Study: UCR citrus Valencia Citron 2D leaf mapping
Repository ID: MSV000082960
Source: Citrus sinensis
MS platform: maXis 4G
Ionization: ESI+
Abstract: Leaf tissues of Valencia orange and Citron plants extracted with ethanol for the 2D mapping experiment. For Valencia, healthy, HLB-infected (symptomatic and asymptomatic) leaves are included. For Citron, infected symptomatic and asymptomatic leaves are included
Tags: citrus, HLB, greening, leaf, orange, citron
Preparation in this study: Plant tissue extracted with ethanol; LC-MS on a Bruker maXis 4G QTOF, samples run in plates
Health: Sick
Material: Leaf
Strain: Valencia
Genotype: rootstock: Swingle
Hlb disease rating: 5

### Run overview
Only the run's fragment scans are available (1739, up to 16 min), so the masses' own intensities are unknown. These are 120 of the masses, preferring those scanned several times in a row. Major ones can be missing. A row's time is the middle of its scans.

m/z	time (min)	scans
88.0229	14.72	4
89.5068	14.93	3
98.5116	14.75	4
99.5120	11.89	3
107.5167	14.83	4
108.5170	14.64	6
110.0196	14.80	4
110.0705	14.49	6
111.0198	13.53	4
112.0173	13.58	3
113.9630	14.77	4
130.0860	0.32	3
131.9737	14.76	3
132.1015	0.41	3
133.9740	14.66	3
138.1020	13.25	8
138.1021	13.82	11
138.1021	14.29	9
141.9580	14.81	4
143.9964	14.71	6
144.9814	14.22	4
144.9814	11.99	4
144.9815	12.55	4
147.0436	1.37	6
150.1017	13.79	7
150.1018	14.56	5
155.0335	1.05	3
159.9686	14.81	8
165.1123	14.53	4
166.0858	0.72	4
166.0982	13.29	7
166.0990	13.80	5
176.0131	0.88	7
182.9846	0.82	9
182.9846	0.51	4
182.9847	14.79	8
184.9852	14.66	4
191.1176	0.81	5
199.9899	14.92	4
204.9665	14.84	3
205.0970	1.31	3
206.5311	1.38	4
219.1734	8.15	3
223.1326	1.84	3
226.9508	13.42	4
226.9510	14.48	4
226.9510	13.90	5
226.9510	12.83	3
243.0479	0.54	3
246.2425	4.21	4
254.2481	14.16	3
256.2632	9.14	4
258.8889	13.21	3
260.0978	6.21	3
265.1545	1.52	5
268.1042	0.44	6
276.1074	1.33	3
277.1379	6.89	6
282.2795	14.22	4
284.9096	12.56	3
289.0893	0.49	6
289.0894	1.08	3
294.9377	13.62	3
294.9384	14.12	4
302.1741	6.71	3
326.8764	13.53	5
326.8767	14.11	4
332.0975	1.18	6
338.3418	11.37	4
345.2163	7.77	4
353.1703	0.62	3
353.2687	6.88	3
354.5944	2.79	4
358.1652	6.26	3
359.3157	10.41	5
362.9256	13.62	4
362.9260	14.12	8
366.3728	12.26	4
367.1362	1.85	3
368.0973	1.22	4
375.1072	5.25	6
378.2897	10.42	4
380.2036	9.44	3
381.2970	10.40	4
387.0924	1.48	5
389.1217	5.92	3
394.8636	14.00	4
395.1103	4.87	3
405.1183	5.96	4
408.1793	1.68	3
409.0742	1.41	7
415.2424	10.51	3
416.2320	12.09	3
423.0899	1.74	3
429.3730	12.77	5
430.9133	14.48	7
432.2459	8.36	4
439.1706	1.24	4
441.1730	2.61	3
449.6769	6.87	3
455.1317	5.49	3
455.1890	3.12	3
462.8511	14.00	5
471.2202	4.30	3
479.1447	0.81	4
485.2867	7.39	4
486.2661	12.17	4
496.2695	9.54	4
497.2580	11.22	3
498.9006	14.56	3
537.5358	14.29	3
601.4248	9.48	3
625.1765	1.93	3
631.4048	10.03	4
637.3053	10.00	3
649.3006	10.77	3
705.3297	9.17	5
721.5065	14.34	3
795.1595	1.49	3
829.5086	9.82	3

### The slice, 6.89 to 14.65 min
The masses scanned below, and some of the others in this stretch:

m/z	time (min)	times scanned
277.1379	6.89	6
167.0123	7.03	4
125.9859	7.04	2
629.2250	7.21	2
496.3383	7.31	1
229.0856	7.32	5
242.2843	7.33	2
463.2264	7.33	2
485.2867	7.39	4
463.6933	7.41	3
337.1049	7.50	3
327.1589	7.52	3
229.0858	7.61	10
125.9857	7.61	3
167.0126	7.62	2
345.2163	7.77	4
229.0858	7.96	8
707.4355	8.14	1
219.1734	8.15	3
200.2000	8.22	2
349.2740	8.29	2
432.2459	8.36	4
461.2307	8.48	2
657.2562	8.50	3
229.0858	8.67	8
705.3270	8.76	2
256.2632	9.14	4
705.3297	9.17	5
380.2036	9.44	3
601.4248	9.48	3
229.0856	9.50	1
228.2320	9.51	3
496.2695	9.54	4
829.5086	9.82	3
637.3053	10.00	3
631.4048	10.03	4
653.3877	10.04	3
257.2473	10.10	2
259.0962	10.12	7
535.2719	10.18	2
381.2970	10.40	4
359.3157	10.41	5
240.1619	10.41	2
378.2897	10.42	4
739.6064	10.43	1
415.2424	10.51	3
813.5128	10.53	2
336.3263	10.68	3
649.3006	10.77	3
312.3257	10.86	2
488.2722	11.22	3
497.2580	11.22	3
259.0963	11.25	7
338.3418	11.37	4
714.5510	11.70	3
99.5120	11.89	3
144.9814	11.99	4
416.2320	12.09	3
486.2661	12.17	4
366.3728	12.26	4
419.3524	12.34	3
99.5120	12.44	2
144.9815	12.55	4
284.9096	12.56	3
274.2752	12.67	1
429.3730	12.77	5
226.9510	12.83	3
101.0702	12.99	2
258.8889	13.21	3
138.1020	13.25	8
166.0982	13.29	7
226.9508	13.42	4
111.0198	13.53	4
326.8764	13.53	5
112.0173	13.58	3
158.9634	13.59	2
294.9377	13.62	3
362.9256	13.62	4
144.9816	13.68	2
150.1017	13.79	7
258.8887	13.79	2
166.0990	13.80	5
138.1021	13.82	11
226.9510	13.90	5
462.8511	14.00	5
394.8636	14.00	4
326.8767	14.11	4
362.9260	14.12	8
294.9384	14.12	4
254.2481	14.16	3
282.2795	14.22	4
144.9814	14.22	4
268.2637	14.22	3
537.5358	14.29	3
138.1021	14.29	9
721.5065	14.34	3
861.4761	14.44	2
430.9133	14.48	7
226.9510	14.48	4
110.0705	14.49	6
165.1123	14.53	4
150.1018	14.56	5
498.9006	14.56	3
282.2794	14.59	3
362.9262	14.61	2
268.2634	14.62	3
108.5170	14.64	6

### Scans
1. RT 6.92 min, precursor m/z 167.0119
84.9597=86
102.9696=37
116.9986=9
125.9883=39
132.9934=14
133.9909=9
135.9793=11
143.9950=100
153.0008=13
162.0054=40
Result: Likely inorganic or metal-containing ion.

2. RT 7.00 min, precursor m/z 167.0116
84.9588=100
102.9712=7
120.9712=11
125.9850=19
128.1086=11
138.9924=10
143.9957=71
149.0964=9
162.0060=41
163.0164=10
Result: Likely inorganic or metal-containing ion.

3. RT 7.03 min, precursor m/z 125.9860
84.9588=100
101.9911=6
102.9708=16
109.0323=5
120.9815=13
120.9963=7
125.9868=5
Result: Reads as calcium adduct ion (CaC3H4NO2+).

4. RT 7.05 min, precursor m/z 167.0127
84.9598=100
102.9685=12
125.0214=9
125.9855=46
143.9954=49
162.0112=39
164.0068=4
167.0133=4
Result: Likely inorganic or metal-containing ion.

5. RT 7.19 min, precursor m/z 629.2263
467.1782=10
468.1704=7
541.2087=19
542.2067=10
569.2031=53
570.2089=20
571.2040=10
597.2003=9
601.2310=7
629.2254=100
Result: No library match. No formula scored well. Mass differences fit CO to 601.2310, CH4O to 597.2003, C2H4O2 to 569.2031.

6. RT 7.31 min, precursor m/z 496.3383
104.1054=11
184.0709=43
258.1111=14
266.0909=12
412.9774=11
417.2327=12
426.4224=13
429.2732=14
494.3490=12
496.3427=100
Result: lysophosphatidylcholine; LPC 16:0; C24H50NO7P; [M+H]+.

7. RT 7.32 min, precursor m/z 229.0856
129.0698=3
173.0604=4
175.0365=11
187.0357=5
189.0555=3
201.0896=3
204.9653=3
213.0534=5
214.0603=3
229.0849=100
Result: Composition C14H13O3+; not identified further.

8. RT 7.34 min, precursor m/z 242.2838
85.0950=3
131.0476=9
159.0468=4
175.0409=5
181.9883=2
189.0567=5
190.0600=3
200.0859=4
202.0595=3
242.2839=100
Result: Tentative composition C16H36N+.

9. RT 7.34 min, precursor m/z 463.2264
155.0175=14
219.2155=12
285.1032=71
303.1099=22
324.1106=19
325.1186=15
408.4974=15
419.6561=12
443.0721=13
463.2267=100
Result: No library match. No formula scored well.

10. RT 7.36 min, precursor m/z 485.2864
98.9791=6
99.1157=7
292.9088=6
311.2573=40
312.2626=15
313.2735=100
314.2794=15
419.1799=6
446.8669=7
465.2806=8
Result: Likely the lipid LPG 16:0 (C22H45O9P, [M+H]+).

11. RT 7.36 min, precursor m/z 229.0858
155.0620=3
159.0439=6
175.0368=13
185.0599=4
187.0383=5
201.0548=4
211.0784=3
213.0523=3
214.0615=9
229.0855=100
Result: Composition C14H13O3+; not identified further.

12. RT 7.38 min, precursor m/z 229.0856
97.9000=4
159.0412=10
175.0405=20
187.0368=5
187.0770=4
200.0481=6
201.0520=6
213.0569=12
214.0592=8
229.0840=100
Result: Likely formula C14H12O3 ([M+H]+, ion C14H13O3+).

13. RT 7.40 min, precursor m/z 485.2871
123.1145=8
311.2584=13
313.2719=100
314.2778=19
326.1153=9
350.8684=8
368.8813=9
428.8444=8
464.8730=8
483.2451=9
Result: Likely the lipid LPG 16:0 (C22H45O9P, [M+H]+).

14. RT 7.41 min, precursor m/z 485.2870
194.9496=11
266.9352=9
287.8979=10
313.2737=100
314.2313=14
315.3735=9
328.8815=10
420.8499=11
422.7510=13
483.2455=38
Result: A weak lead: LPG 16:0, C22H45O9P, [M+H]+.

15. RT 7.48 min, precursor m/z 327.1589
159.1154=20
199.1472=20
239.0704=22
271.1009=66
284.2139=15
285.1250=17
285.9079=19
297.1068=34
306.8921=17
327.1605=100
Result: Composition C20H23O4+; not identified further. This scan alone may not settle the call. Much of the strong signal is not assigned to this ion.

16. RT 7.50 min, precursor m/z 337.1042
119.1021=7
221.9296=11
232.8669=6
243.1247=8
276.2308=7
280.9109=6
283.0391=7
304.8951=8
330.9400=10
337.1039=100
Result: Composition C18H18NaO5+; not identified further. This ion alone may not settle the call.

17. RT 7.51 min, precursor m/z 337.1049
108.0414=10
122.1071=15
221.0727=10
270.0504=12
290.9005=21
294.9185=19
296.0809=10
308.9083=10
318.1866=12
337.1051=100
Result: Composition C18H18NaO5+; not identified further. This ion alone may not settle the call.

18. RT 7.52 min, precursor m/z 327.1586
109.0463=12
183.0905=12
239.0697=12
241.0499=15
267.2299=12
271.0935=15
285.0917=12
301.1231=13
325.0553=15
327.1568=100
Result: Tentative composition C20H23O4+. Much of the strong signal is not assigned to this ion.

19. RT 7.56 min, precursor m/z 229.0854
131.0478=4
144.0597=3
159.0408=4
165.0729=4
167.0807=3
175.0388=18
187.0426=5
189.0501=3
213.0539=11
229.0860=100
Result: Composition C14H13O3+; not identified further. Likely class: Coumarins and derivatives.
Ranked candidates: Marmesin, CC(C)(O)C1Cc2cc3ccc(=O)oc3cc2O1 as [M+H-H2O]+ 25% | angenomalin, C=C(C)C1Cc2c(ccc3ccc(=O)oc23)O1 as [M+H]+ 16% | 2-prop-1-en-2-yl-2,3-dihydrofuro[2,3-g]chromen-6-one, C=C(C)C1Cc2cc3oc(=O)ccc3cc2O1 as [M+H]+ 16% | none of these 43%

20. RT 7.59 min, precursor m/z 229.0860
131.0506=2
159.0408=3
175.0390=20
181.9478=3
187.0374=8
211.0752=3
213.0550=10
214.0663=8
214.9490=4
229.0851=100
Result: Composition C14H13O3+; not identified further.
Ranked candidates: Seselin, CC1(C)C=Cc2c(ccc3ccc(=O)oc23)O1 as [M+H]+ 24% | Marmesin, CC(C)(O)C1Cc2cc3ccc(=O)oc3cc2O1 as [M+H-H2O]+ 13% | 2,2-dimethylpyrano[2,3-b]chromen-5-one, CC1(C)C=Cc2c(oc3ccccc3c2=O)O1 as [M+H]+ 6% | none of these 57%

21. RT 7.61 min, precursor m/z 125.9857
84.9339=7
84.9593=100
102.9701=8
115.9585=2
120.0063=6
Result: Reads as calcium adduct ion (CaC3H4NO2+). This scan alone may not settle the call.

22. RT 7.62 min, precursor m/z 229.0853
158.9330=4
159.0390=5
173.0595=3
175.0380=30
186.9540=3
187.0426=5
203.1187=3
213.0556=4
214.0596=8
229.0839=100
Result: Likely formula C14H12O3 ([M+H]+, ion C14H13O3+). Likely class: Coumarins and derivatives. This scan alone may not settle the call.
Ranked candidates for C14H12O3 [M+H]+: Seselin, CC1(C)C=Cc2c(ccc3ccc(=O)oc23)O1 8% | angenomalin, C=C(C)C1Cc2c(ccc3ccc(=O)oc23)O1 7% | none of these 85%

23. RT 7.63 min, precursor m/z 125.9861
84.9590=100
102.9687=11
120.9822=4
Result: Reads as calcium adduct ion (CaC3H4NO2+).

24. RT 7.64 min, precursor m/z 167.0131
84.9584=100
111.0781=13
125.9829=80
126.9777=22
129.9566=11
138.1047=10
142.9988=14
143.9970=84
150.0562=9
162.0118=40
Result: Reads as manganese adduct ion (MnC6H10NO+).

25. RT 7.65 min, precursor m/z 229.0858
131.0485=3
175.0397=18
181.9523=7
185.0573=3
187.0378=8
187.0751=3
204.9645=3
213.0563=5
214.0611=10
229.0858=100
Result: Composition C14H13O3+; not identified further.
Ranked candidates for C14H12O3 [M+H]+: Seselin, CC1(C)C=Cc2c(ccc3ccc(=O)oc23)O1 24% | angenomalin, C=C(C)C1Cc2c(ccc3ccc(=O)oc23)O1 15% | 2-prop-1-en-2-yl-2,3-dihydrofuro[2,3-g]chromen-6-one, C=C(C)C1Cc2cc3oc(=O)ccc3cc2O1 11% | none of these 50%

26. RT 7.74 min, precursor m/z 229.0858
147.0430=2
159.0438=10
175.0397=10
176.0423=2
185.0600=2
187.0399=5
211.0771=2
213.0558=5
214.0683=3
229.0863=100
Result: Composition C14H13O3+; not identified further.
Ranked candidates: Marmesin, CC(C)(O)C1Cc2cc3ccc(=O)oc3cc2O1 as [M+H-H2O]+ 7% | angenomalin, C=C(C)C1Cc2c(ccc3ccc(=O)oc23)O1 as [M+H]+ 5% | none of these 88%

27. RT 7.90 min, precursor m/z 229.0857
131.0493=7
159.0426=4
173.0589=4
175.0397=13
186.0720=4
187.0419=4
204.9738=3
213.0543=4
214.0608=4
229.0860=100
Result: Composition C14H13O3+; not identified further. Likely class: Coumarins and derivatives.
Ranked candidates: 2-prop-1-en-2-yl-2,3-dihydrofuro[2,3-g]chromen-6-one, C=C(C)C1Cc2cc3oc(=O)ccc3cc2O1 as [M+H]+ 4% | angenomalin, C=C(C)C1Cc2c(ccc3ccc(=O)oc23)O1 as [M+H]+ 4% | Marmesin, CC(C)(O)C1Cc2cc3ccc(=O)oc3cc2O1 as [M+H-H2O]+ 3% | none of these 89%

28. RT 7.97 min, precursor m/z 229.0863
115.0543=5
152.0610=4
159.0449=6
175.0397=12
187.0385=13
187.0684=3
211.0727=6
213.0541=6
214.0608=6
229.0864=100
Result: Composition C14H13O3+; not identified further.
Ranked candidates: Seselin, CC1(C)C=Cc2c(ccc3ccc(=O)oc23)O1 as [M+H]+ 20% | Marmesin, CC(C)(O)C1Cc2cc3ccc(=O)oc3cc2O1 as [M+H-H2O]+ 7% | 2-prop-1-en-2-yl-2,3-dihydrofuro[2,3-g]chromen-6-one, C=C(C)C1Cc2cc3oc(=O)ccc3cc2O1 as [M+H]+ 5% | none of these 68%

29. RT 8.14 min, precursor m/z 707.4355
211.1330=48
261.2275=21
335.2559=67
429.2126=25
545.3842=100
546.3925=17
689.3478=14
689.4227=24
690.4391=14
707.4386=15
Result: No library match. No formula scored well. Mass differences fit H2O to 689.4227, C6H10O5 to 545.3842.

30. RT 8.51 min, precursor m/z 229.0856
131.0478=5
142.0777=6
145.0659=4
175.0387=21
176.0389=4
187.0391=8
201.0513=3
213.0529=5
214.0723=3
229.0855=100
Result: Composition C14H13O3+; not identified further. Likely class: Coumarins and derivatives.

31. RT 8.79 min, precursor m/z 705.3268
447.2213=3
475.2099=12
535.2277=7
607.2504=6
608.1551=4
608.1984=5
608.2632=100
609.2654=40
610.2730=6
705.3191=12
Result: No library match. Ranked ion formulas (unconfirmed): C40H49O11+ 0.18.

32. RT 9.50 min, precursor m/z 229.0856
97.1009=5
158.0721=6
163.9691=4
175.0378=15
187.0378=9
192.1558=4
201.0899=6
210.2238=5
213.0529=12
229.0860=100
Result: Composition C14H13O3+; not identified further.
Ranked candidates: Seselin, CC1(C)C=Cc2c(ccc3ccc(=O)oc23)O1 as [M+H]+ 19% | Marmesin, CC(C)(O)C1Cc2cc3ccc(=O)oc3cc2O1 as [M+H-H2O]+ 11% | 4,8-dimethyldibenzofuran-2,7-diol, Cc1cc2c(cc1O)oc1c(C)cc(O)cc12 as [M+H]+ 6% | none of these 64%

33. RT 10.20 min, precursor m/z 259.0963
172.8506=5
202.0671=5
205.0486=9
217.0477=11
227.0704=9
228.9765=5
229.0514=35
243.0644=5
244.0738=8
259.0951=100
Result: Composition C15H15O4+; not identified further. Likely class: Coumarins and derivatives.
Ranked candidates for C15H14O4 [M+H]+: 5-Methoxyseselin, COc1cc2c(c3oc(=O)ccc13)C=CC(C)(C)O2 9% | Ptaeroxylin, CC1=CCc2c(cc3oc(C)cc(=O)c3c2O)OC1 4% | Xanthoxyletin, COc1c2c(cc3oc(=O)ccc13)OC(C)(C)C=C2 4% | Alloxanthoxyletin, COc1cc2oc(=O)ccc2c2c1C=CC(C)(C)O2 4% | none of these 79%

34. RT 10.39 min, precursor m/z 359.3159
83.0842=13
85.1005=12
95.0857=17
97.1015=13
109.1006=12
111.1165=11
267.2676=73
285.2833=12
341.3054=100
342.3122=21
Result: Composition C21H43O4+; not identified further. Likely class: Glycerolipids.

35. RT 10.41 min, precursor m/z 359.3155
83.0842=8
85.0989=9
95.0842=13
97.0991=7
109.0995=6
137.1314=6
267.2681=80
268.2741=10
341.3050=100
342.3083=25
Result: Composition C21H43O4+; not identified further. Likely class: Glycerolipids.

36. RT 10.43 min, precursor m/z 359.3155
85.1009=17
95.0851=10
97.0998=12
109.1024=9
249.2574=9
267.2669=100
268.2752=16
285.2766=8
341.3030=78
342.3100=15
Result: Composition C21H43O4+; not identified further. Likely class: Glycerolipids.

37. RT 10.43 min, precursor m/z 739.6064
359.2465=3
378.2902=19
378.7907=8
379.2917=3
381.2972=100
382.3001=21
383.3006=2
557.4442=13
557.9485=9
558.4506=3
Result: Composition C42H84NaO8+; not identified further.

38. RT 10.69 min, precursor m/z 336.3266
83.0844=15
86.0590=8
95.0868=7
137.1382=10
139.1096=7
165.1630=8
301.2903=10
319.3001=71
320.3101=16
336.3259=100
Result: Tentative composition C22H42NO+.

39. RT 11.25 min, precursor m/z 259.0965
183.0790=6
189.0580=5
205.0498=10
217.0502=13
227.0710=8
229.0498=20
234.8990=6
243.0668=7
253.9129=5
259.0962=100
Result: Composition C15H15O4+; not identified further.
Ranked candidates for C15H14O4 [M+H]+: Ptaeroxylin, CC1=CCc2c(cc3oc(C)cc(=O)c3c2O)OC1 4% | CC1=CCc2c(cc(O)c3c(=O)cc(C)oc23)OC1 4% | Alloxanthoxyletin, COc1cc2oc(=O)ccc2c2c1C=CC(C)(C)O2 3% | none of these 89%

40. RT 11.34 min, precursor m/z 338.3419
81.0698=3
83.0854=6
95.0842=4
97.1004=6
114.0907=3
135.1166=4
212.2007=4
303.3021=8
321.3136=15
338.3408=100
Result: Likely formula C22H43NO ([M+H]+, ion C22H44NO+). Likely class: Fatty Acyls.

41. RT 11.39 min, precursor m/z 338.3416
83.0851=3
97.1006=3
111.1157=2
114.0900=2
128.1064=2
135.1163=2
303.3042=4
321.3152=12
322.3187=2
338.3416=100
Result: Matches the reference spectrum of FA 22:1 amide: C22H43NO, ion [M+H]+. The chain is known only by its carbons and double bonds. Class: fatty acid amide.

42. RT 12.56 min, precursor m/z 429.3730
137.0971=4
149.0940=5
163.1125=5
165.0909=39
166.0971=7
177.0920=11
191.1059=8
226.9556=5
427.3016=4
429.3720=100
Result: Composition C29H49O2+; not identified further.

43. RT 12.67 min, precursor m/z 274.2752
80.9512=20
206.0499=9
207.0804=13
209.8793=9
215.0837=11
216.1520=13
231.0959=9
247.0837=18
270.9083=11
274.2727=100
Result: Tentative composition C16H36NO2+. This scan alone may not settle the call.

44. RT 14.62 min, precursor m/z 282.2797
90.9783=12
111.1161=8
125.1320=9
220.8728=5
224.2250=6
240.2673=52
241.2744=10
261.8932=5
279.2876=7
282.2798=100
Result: Composition C18H36NO+; not identified further.

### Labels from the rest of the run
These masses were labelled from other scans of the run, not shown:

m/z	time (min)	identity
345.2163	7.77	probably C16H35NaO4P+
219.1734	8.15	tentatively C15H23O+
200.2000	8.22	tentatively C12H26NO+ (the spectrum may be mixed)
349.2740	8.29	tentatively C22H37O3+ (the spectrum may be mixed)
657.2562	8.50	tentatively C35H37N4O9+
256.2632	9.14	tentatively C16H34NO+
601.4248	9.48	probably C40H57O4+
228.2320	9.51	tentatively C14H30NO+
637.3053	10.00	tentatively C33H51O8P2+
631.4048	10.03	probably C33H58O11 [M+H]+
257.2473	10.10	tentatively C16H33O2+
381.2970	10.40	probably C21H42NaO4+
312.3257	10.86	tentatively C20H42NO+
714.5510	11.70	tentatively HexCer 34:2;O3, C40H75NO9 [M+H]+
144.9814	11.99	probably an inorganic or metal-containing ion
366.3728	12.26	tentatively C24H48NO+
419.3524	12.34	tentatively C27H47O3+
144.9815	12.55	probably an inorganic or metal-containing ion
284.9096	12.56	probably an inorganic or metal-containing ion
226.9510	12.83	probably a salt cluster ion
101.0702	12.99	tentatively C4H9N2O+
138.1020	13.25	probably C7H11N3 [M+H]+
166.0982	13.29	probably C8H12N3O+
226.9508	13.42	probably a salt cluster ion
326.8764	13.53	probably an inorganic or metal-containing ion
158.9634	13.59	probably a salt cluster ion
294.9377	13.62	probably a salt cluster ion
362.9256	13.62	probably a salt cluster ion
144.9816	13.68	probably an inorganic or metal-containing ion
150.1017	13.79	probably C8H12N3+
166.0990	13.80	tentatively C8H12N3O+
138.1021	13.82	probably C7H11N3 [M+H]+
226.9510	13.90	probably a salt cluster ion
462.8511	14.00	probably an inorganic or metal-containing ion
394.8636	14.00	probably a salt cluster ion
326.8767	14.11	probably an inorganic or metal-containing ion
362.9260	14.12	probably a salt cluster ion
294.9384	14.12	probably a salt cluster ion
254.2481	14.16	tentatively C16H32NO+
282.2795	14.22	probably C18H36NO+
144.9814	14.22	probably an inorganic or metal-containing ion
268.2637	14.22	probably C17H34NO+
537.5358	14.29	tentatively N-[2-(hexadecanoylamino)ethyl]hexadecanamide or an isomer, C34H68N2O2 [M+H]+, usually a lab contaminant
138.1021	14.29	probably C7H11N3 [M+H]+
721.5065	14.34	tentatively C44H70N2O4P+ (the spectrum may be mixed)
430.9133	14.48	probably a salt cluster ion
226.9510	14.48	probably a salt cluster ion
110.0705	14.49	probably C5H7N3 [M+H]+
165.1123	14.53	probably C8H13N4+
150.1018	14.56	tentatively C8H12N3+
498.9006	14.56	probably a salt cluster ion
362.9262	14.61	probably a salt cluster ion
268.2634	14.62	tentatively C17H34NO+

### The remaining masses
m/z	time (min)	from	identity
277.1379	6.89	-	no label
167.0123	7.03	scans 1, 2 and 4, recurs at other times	probably an inorganic or metal-containing ion (perhaps background, or a peak's tail)
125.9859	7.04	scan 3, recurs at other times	probably a calcium adduct ion (perhaps background, or a peak's tail)
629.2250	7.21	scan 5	no label
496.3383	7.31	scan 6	LPC 16:0, C24H50NO7P [M+H]+
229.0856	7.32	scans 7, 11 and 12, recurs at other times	probably C14H12O3 [M+H]+ (perhaps background, or a peak's tail)
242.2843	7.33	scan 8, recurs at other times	tentatively C16H36N+ (perhaps background, or a peak's tail)
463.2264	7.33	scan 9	no label
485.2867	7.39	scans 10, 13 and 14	likely LPG 16:0, C22H45O9P [M+H]+
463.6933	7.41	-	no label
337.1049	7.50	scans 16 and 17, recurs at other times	probably C18H18NaO5+ (perhaps background, or a peak's tail)
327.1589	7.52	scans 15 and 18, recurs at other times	probably C20H23O4+ (the spectrum may be mixed) (perhaps background, or a peak's tail)
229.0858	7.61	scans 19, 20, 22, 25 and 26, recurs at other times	probably C14H12O3 [M+H]+ (perhaps background, or a peak's tail)
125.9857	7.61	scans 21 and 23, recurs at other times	probably a calcium adduct ion (perhaps background, or a peak's tail)
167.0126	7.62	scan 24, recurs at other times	probably a manganese adduct ion (perhaps background, or a peak's tail)
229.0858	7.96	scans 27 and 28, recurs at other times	C14H13O3+ (perhaps background, or a peak's tail)
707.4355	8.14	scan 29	no label
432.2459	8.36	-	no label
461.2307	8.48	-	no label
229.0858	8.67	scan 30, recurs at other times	C14H13O3+ (perhaps background, or a peak's tail)
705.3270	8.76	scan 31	no label
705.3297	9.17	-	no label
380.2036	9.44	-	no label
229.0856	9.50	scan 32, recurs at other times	C14H13O3+ (perhaps background, or a peak's tail)
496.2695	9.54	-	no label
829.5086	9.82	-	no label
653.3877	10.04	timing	probably [M+Na]+ of the molecule that gives 631.4048 (C33H58O11)
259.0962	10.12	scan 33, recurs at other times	C15H15O4+ (perhaps background, or a peak's tail)
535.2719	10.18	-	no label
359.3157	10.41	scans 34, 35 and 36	C21H43O4+
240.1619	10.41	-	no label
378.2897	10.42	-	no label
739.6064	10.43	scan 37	C42H84NaO8+
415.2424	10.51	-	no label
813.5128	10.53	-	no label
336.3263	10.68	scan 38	tentatively C22H42NO+
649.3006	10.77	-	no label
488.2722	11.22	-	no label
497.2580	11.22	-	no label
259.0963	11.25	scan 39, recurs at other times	C15H15O4+ (perhaps background, or a peak's tail)
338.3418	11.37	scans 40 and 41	putatively FA 22:1 amide, C22H43NO [M+H]+, usually a lab contaminant
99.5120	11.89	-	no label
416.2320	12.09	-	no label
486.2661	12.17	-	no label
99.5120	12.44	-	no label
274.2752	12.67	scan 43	tentatively C16H36NO2+
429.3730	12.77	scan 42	C29H49O2+
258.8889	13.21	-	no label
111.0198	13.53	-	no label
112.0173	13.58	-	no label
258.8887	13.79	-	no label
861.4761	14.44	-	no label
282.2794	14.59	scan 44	C18H36NO+
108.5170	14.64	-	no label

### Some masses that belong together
- At 10.03 min, 2 masses probably come from one molecule, C33H58O11: 631.4048 [M+H]+ and 653.3877 [M+Na]+.